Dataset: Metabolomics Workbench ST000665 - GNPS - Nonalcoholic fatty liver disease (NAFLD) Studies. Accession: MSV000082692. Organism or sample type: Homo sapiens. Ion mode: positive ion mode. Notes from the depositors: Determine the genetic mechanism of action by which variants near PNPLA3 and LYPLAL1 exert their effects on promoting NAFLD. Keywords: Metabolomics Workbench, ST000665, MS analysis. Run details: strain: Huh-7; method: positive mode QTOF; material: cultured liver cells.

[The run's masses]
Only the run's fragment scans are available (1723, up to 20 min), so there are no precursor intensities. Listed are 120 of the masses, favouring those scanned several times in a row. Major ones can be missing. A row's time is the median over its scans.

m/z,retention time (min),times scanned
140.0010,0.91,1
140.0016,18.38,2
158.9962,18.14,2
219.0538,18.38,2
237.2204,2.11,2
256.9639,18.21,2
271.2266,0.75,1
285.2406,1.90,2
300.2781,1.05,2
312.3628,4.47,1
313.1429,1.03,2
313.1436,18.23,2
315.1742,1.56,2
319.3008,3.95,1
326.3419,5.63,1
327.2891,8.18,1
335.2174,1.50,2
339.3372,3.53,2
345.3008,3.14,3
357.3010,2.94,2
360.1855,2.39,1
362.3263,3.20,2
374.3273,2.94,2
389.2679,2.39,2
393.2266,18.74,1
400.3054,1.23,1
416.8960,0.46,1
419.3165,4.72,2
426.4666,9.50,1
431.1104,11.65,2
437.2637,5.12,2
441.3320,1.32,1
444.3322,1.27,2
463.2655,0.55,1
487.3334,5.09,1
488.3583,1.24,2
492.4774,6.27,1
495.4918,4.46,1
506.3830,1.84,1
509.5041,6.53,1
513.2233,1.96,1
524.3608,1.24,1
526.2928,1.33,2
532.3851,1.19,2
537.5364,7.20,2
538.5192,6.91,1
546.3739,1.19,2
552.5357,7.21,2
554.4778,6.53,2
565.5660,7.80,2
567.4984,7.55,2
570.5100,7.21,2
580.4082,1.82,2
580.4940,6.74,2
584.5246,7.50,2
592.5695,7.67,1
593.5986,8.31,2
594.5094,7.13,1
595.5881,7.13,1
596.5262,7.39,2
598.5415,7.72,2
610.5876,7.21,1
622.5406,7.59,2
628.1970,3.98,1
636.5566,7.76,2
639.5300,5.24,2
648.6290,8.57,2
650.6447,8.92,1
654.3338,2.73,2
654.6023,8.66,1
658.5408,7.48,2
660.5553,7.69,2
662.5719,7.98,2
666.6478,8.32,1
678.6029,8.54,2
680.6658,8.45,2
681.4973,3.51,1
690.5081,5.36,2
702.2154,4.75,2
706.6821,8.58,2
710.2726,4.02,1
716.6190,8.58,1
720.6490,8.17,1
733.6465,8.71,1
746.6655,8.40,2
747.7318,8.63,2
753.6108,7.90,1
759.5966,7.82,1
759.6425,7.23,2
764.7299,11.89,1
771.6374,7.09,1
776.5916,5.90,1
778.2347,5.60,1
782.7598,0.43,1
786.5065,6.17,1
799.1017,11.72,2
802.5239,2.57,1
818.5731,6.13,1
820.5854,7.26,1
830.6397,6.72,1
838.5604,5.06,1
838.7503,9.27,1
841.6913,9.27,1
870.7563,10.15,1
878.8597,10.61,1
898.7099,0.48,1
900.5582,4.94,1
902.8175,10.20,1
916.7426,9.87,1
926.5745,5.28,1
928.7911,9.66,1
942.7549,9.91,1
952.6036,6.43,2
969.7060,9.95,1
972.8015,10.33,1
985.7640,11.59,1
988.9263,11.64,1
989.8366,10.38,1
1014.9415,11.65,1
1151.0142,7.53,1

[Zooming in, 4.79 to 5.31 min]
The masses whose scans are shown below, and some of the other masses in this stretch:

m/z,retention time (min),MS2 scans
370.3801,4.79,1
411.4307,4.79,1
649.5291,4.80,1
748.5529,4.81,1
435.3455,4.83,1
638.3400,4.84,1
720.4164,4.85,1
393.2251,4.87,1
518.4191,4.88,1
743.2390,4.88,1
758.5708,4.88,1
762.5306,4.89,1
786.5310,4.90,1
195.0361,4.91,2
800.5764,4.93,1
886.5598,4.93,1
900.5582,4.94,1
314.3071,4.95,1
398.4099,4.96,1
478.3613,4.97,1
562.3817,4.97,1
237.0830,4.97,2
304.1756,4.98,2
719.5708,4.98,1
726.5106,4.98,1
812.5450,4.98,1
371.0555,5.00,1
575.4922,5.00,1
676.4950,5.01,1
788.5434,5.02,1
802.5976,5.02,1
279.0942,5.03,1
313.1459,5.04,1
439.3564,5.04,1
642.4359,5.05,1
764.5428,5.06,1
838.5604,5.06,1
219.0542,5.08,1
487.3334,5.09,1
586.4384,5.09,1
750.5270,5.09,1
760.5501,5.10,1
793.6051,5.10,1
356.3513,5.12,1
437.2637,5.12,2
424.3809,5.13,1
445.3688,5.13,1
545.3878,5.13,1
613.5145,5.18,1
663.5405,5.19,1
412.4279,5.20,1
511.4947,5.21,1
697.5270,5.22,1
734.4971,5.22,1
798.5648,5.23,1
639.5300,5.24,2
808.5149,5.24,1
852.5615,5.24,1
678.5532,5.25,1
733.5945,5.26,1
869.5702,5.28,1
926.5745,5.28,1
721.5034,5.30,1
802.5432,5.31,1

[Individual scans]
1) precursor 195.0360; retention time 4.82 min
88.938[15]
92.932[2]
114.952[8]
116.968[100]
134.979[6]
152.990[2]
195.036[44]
Reads as inorganic or metal-containing ion.

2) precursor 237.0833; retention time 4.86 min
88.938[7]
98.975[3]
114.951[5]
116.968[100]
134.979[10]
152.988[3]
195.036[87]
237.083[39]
Reads as inorganic or metal-containing ion.

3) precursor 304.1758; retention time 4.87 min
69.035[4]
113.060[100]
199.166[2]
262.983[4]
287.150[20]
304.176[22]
Tentatively C=C(C)C(=O)OCCOCCOCCOC(=O)C(=C)C or a related isomer (C14H22O6, [M+NH4]+). Likely class: Carboxylic acids and derivatives.
Candidates for C14H22O6 [M+NH4]+, with the chance of each: C=C(C)C(=O)OCCOCCOCCOC(=O)C(=C)C 0.47 | not listed 0.53
Peak assignments: 304.176 C14H26NO6+ precursor | 287.150 C14H23O6+ loss of NH3 | 113.060 C6H9O2+

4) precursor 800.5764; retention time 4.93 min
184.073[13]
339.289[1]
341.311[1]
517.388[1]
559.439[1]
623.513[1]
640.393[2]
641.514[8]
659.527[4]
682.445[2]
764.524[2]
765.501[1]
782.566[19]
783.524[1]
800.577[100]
A weak lead: PC 36:3;O, C44H82NO9P, [M+H]+.
Peak assignments: 800.577 C44H83NO9P+ precursor | 782.566 C44H81NO8P+ loss of H2O | 659.527 C41H71O6+ | 559.439 C35H59O5+ | 517.388 C32H53O5+ | 339.289 C21H39O3+ | 184.073 C5H15NO4P+

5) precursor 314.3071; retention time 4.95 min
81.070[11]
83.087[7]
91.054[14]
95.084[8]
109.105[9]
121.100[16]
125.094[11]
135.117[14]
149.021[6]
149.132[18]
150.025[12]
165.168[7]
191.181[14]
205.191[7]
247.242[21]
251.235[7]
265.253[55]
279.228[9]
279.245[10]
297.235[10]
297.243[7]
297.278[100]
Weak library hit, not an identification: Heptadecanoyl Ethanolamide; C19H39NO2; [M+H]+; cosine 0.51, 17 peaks. Ranked ion formulas (unconfirmed): C19H40NO2+ 0.70. The first would be C19H39NO2 as [M+H]+. If C19H40NO2+: assigned product ions: 297.278 C19H37O2+, 265.253 C18H33O+, 247.242 C18H31+, 149.132 C11H17+, 135.117 C10H15+, 91.054 C7H7+, 81.070 C6H9+.

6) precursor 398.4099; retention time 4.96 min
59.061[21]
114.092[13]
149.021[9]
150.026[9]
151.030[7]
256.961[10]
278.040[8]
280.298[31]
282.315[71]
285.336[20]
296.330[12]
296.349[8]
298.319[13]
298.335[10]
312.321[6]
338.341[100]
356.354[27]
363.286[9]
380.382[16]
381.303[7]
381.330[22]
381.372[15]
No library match. No formula scored well. Fragments with one fitting formula: 114.092 C6H12NO+, 59.061 C2H7N2+.

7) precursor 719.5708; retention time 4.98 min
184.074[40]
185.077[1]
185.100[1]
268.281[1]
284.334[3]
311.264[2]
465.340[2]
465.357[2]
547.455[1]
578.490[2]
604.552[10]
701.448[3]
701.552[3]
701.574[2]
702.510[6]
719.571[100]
Ion C39H80N2O7P+, likely [M+H]+ of C39H79N2O7P; structure open.
Peak assignments: 719.571 C39H80N2O7P+ precursor | 578.490 C32H69NO5P+ | 184.074 C5H15NO4P+

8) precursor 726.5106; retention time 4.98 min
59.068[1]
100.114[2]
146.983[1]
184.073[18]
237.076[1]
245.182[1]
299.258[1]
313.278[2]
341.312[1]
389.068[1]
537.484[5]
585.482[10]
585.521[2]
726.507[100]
The ion is C40H73NO8P+. Likely class: Glycerophospholipids.
Peak assignments: 726.507 C40H73NO8P+ precursor | 313.278 C22H35N+• | 299.258 C18H35O3+ | 237.076 C12H13O5+ | 184.073 C5H15NO4P+

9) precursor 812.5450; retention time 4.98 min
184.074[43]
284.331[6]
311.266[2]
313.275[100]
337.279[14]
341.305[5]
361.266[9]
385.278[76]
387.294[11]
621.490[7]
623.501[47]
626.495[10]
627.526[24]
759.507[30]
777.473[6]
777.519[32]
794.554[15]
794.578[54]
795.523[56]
The ion is C44H79NO10P+.
Peak assignments: 795.523 C44H76O10P+ loss of NH3 | 759.507 C40H74NO10P+• | 387.294 C28H37N+• | 385.278 C28H35N+• | 341.305 C21H41O3+ | 337.279 C24H35N+• | 313.275 C19H37O3+ | 284.331 C19H42N+ | 184.074 C5H15NO4P+

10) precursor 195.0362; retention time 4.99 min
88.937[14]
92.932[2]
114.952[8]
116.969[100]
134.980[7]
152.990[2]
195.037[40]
Tentative composition C13H8P+. Possibly formed in the source. Some main peaks are unassigned, so the spectrum may be mixed.

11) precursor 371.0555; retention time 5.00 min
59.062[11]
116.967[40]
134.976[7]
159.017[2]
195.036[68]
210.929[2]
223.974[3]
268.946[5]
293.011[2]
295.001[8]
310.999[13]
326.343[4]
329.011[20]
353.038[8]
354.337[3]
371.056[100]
Reads as metal adduct ion.

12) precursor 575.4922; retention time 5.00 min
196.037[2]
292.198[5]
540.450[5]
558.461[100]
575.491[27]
Tentative composition C34H63N4O3+.
Peak assignments: 575.491 C34H63N4O3+ precursor | 558.461 C34H60N3O3+ loss of NH3

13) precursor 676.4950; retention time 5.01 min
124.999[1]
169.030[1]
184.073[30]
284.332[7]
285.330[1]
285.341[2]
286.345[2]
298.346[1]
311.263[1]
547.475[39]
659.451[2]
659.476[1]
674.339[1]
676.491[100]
Fragments are those of a phosphatidylcholine. Mass fits PC 28:1, C36H70NO8P, as [M+H]+. Sum composition; the individual chains are not resolved.
Peak assignments: 676.491 C36H71NO8P+ precursor | 547.475 C35H63O4+ | 284.332 C19H42N+ | 184.073 C5H15NO4P+

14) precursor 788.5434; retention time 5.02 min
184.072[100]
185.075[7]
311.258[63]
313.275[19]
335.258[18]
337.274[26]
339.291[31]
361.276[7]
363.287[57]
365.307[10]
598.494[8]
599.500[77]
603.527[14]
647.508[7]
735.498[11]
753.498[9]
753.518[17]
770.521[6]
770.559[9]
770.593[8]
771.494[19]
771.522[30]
Tentative composition C42H79NO10P+.
Peak assignments: 771.522 C42H76O10P+ loss of NH3 | 735.498 C42H72O8P+ loss of 2 H2O + NH3 | 598.494 C35H69NO4P+ | 365.307 C23H41O3+ | 361.276 C23H37O3+ | 339.291 C21H39O3+ | 337.274 C21H37O3+ | 335.258 C21H35O3+ | 313.275 C19H37O3+ | 311.258 C19H35O3+ | 184.072 C5H15NO4P+

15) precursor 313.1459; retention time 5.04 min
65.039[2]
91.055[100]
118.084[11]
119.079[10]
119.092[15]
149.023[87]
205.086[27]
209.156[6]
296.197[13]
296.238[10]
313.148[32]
[M+H]+ of C19H20O4; probably Benzyl butyl phthalate, CCCCOC(=O)c1ccccc1C(=O)OCc1ccccc1 or a near isomer.
Candidates for C19H20O4 [M+H]+, with the chance of each: Benzyl butyl phthalate, CCCCOC(=O)c1ccccc1C(=O)OCc1ccccc1 0.44 | not listed 0.56
Peak assignments: 205.086 C12H13O3+ | 149.023 C8H5O3+ | 91.055 C7H7+

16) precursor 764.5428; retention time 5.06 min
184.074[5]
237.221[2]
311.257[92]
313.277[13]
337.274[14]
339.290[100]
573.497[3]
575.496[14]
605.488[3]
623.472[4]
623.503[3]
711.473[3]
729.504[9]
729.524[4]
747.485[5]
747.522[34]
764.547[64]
Tentative composition C40H79NO10P+.
Peak assignments: 764.547 C40H79NO10P+ precursor | 747.522 C40H76O10P+ loss of NH3 | 729.504 C40H74O9P+ loss of H2O + NH3 | 339.290 C21H39O3+ | 337.274 C21H37O3+ | 313.277 C22H35N+• | 311.257 C19H35O3+ | 184.074 C5H15NO4P+

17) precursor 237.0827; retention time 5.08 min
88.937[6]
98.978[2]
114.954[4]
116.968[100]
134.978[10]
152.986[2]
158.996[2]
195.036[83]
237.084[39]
Reads as inorganic or metal-containing ion.

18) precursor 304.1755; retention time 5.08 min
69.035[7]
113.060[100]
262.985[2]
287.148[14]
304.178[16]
Tentatively C=C(C)C(=O)OCCOCCOCCOC(=O)C(=C)C or a related isomer (C14H22O6, [M+NH4]+).
Candidates for C14H22O6 [M+NH4]+, with the chance of each: C=C(C)C(=O)OCCOCCOCCOC(=O)C(=C)C 0.47 | not listed 0.53
Peak assignments: 304.178 C14H26NO6+ precursor | 113.060 C6H9O2+

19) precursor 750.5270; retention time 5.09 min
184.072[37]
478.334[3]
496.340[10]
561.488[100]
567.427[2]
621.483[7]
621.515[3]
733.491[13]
Fragments are those of a phosphatidylglycerol (or its isomer BMP). Mass fits PG 33:2, C39H73O10P, as [M+NH4]+.
Peak assignments: 561.488 C36H65O4+ | 496.340 C24H51NO7P+

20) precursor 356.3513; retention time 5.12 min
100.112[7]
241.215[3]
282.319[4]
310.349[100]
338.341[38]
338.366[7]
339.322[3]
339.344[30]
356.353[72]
The ion is C22H46NO2+.
Peak assignments: 356.353 C22H46NO2+ precursor | 338.341 C22H44NO+ loss of H2O | 310.349 C21H44N+ loss of CH2O2 | 100.112 C6H14N+

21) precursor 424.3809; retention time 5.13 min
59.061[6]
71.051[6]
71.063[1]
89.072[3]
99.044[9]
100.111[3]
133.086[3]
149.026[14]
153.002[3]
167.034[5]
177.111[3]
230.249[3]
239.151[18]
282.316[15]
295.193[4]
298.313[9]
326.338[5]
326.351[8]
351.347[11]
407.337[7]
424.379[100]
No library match. No formula scored well. Fragments with one fitting formula: 100.111 C6H14N+, 89.072 C3H9N2O+, 59.061 C2H7N2+.

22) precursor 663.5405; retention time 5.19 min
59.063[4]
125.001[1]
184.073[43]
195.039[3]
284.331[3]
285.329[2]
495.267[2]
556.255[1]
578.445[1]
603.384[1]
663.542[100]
Lipid: SM 31:0;O2 (C36H75N2O6P, [M+H]+). Sum composition; the individual chains are not resolved.
Peak assignments: 663.542 C36H76N2O6P+ precursor | 285.329 C18H41N2+ | 284.331 C19H42N+ | 184.073 C5H15NO4P+

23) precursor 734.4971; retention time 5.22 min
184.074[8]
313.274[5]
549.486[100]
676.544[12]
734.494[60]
Lipid: PS 32:1 (C38H72NO10P, [M+H]+).
Peak assignments: 734.494 C38H73NO10P+ precursor | 549.486 C35H65O4+ | 313.274 C19H37O3+

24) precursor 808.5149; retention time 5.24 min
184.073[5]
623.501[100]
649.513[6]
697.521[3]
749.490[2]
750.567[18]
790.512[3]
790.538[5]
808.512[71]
Lipid: PS 38:6 (C44H74NO10P, [M+H]+).

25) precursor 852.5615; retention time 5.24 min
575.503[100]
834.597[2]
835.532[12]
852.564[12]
Lipid: PI 34:2 (C43H79O13P, [M+NH4]+). Sum composition; the individual chains are not resolved.
Peak assignments: 852.564 C43H83NO13P+ precursor | 835.532 C43H80O13P+ loss of NH3 | 575.503 C37H67O4+

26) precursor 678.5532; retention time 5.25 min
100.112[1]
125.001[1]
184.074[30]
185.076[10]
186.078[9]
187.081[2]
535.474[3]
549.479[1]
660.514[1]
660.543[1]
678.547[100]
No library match. Ranked ion formulas (unconfirmed): C36H77N3O6P+ 0.56. The first would be C36H76N3O6P as [M+H]+.

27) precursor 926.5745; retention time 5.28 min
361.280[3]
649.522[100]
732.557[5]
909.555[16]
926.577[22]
Ion C49H85NO13P+, likely [M+NH4]+ of C49H81O13P; structure open. This scan alone may not settle the call.
Peak assignments: 926.577 C49H85NO13P+ precursor | 909.555 C49H82O13P+ loss of NH3

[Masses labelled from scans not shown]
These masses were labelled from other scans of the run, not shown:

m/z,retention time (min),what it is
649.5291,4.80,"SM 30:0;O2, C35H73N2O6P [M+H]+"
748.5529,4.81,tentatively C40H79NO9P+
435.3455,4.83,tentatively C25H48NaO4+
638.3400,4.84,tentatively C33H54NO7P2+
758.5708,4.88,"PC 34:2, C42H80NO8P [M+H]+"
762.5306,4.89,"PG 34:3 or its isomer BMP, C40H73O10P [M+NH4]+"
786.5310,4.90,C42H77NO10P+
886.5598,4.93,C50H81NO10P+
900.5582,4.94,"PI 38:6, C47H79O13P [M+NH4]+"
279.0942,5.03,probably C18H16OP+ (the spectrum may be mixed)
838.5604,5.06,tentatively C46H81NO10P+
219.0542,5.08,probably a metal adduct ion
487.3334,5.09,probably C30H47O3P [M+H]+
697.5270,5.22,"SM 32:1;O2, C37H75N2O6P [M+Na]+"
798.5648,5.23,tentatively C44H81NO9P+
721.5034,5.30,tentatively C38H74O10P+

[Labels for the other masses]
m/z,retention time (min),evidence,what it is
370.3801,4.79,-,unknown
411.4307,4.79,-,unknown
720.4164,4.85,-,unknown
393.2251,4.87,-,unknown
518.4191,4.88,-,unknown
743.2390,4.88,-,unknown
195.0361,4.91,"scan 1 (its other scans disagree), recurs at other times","probably an inorganic or metal-containing ion (perhaps background, or a peak's tail)"
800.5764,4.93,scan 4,"tentatively PC 36:3;O, C44H82NO9P [M+H]+"
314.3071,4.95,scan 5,unknown
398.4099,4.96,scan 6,unknown
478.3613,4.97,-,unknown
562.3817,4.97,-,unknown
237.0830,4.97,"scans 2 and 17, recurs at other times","probably an inorganic or metal-containing ion (perhaps background, or a peak's tail)"
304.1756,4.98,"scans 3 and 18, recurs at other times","tentatively C=C(C)C(=O)OCCOCCOCCOC(=O)C(=C)C or an isomer, C14H22O6 [M+NH4]+, usually a lab contaminant (perhaps background, or a peak's tail)"
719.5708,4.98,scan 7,probably C39H79N2O7P [M+H]+
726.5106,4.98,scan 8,C40H73NO8P+
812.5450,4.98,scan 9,C44H79NO10P+
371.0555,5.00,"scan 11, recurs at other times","probably a metal adduct ion (perhaps background, or a peak's tail)"
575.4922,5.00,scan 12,tentatively C34H63N4O3+
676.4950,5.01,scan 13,"PC 28:1, C36H70NO8P [M+H]+"
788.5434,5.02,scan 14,tentatively C42H79NO10P+
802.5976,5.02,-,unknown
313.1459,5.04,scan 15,"likely Benzyl butyl phthalate or an isomer, C19H20O4 [M+H]+, usually a lab contaminant"
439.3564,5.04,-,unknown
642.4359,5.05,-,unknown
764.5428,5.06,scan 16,tentatively C40H79NO10P+
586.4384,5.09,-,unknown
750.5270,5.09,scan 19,"PG 33:2 or its isomer BMP, C39H73O10P [M+NH4]+"
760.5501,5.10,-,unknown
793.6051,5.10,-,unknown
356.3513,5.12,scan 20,C22H46NO2+
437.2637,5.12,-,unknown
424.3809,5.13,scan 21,unknown
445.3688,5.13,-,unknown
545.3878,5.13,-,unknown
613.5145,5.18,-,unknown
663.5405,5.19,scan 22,"SM 31:0;O2, C36H75N2O6P [M+H]+"
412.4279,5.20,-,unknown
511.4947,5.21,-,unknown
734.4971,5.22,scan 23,"PS 32:1, C38H72NO10P [M+H]+"
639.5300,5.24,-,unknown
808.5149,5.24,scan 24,"PS 38:6, C44H74NO10P [M+H]+"
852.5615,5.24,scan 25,"PI 34:2, C43H79O13P [M+NH4]+"
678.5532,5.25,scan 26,unknown
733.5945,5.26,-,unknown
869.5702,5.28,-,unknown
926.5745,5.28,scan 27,probably C49H81O13P [M+NH4]+
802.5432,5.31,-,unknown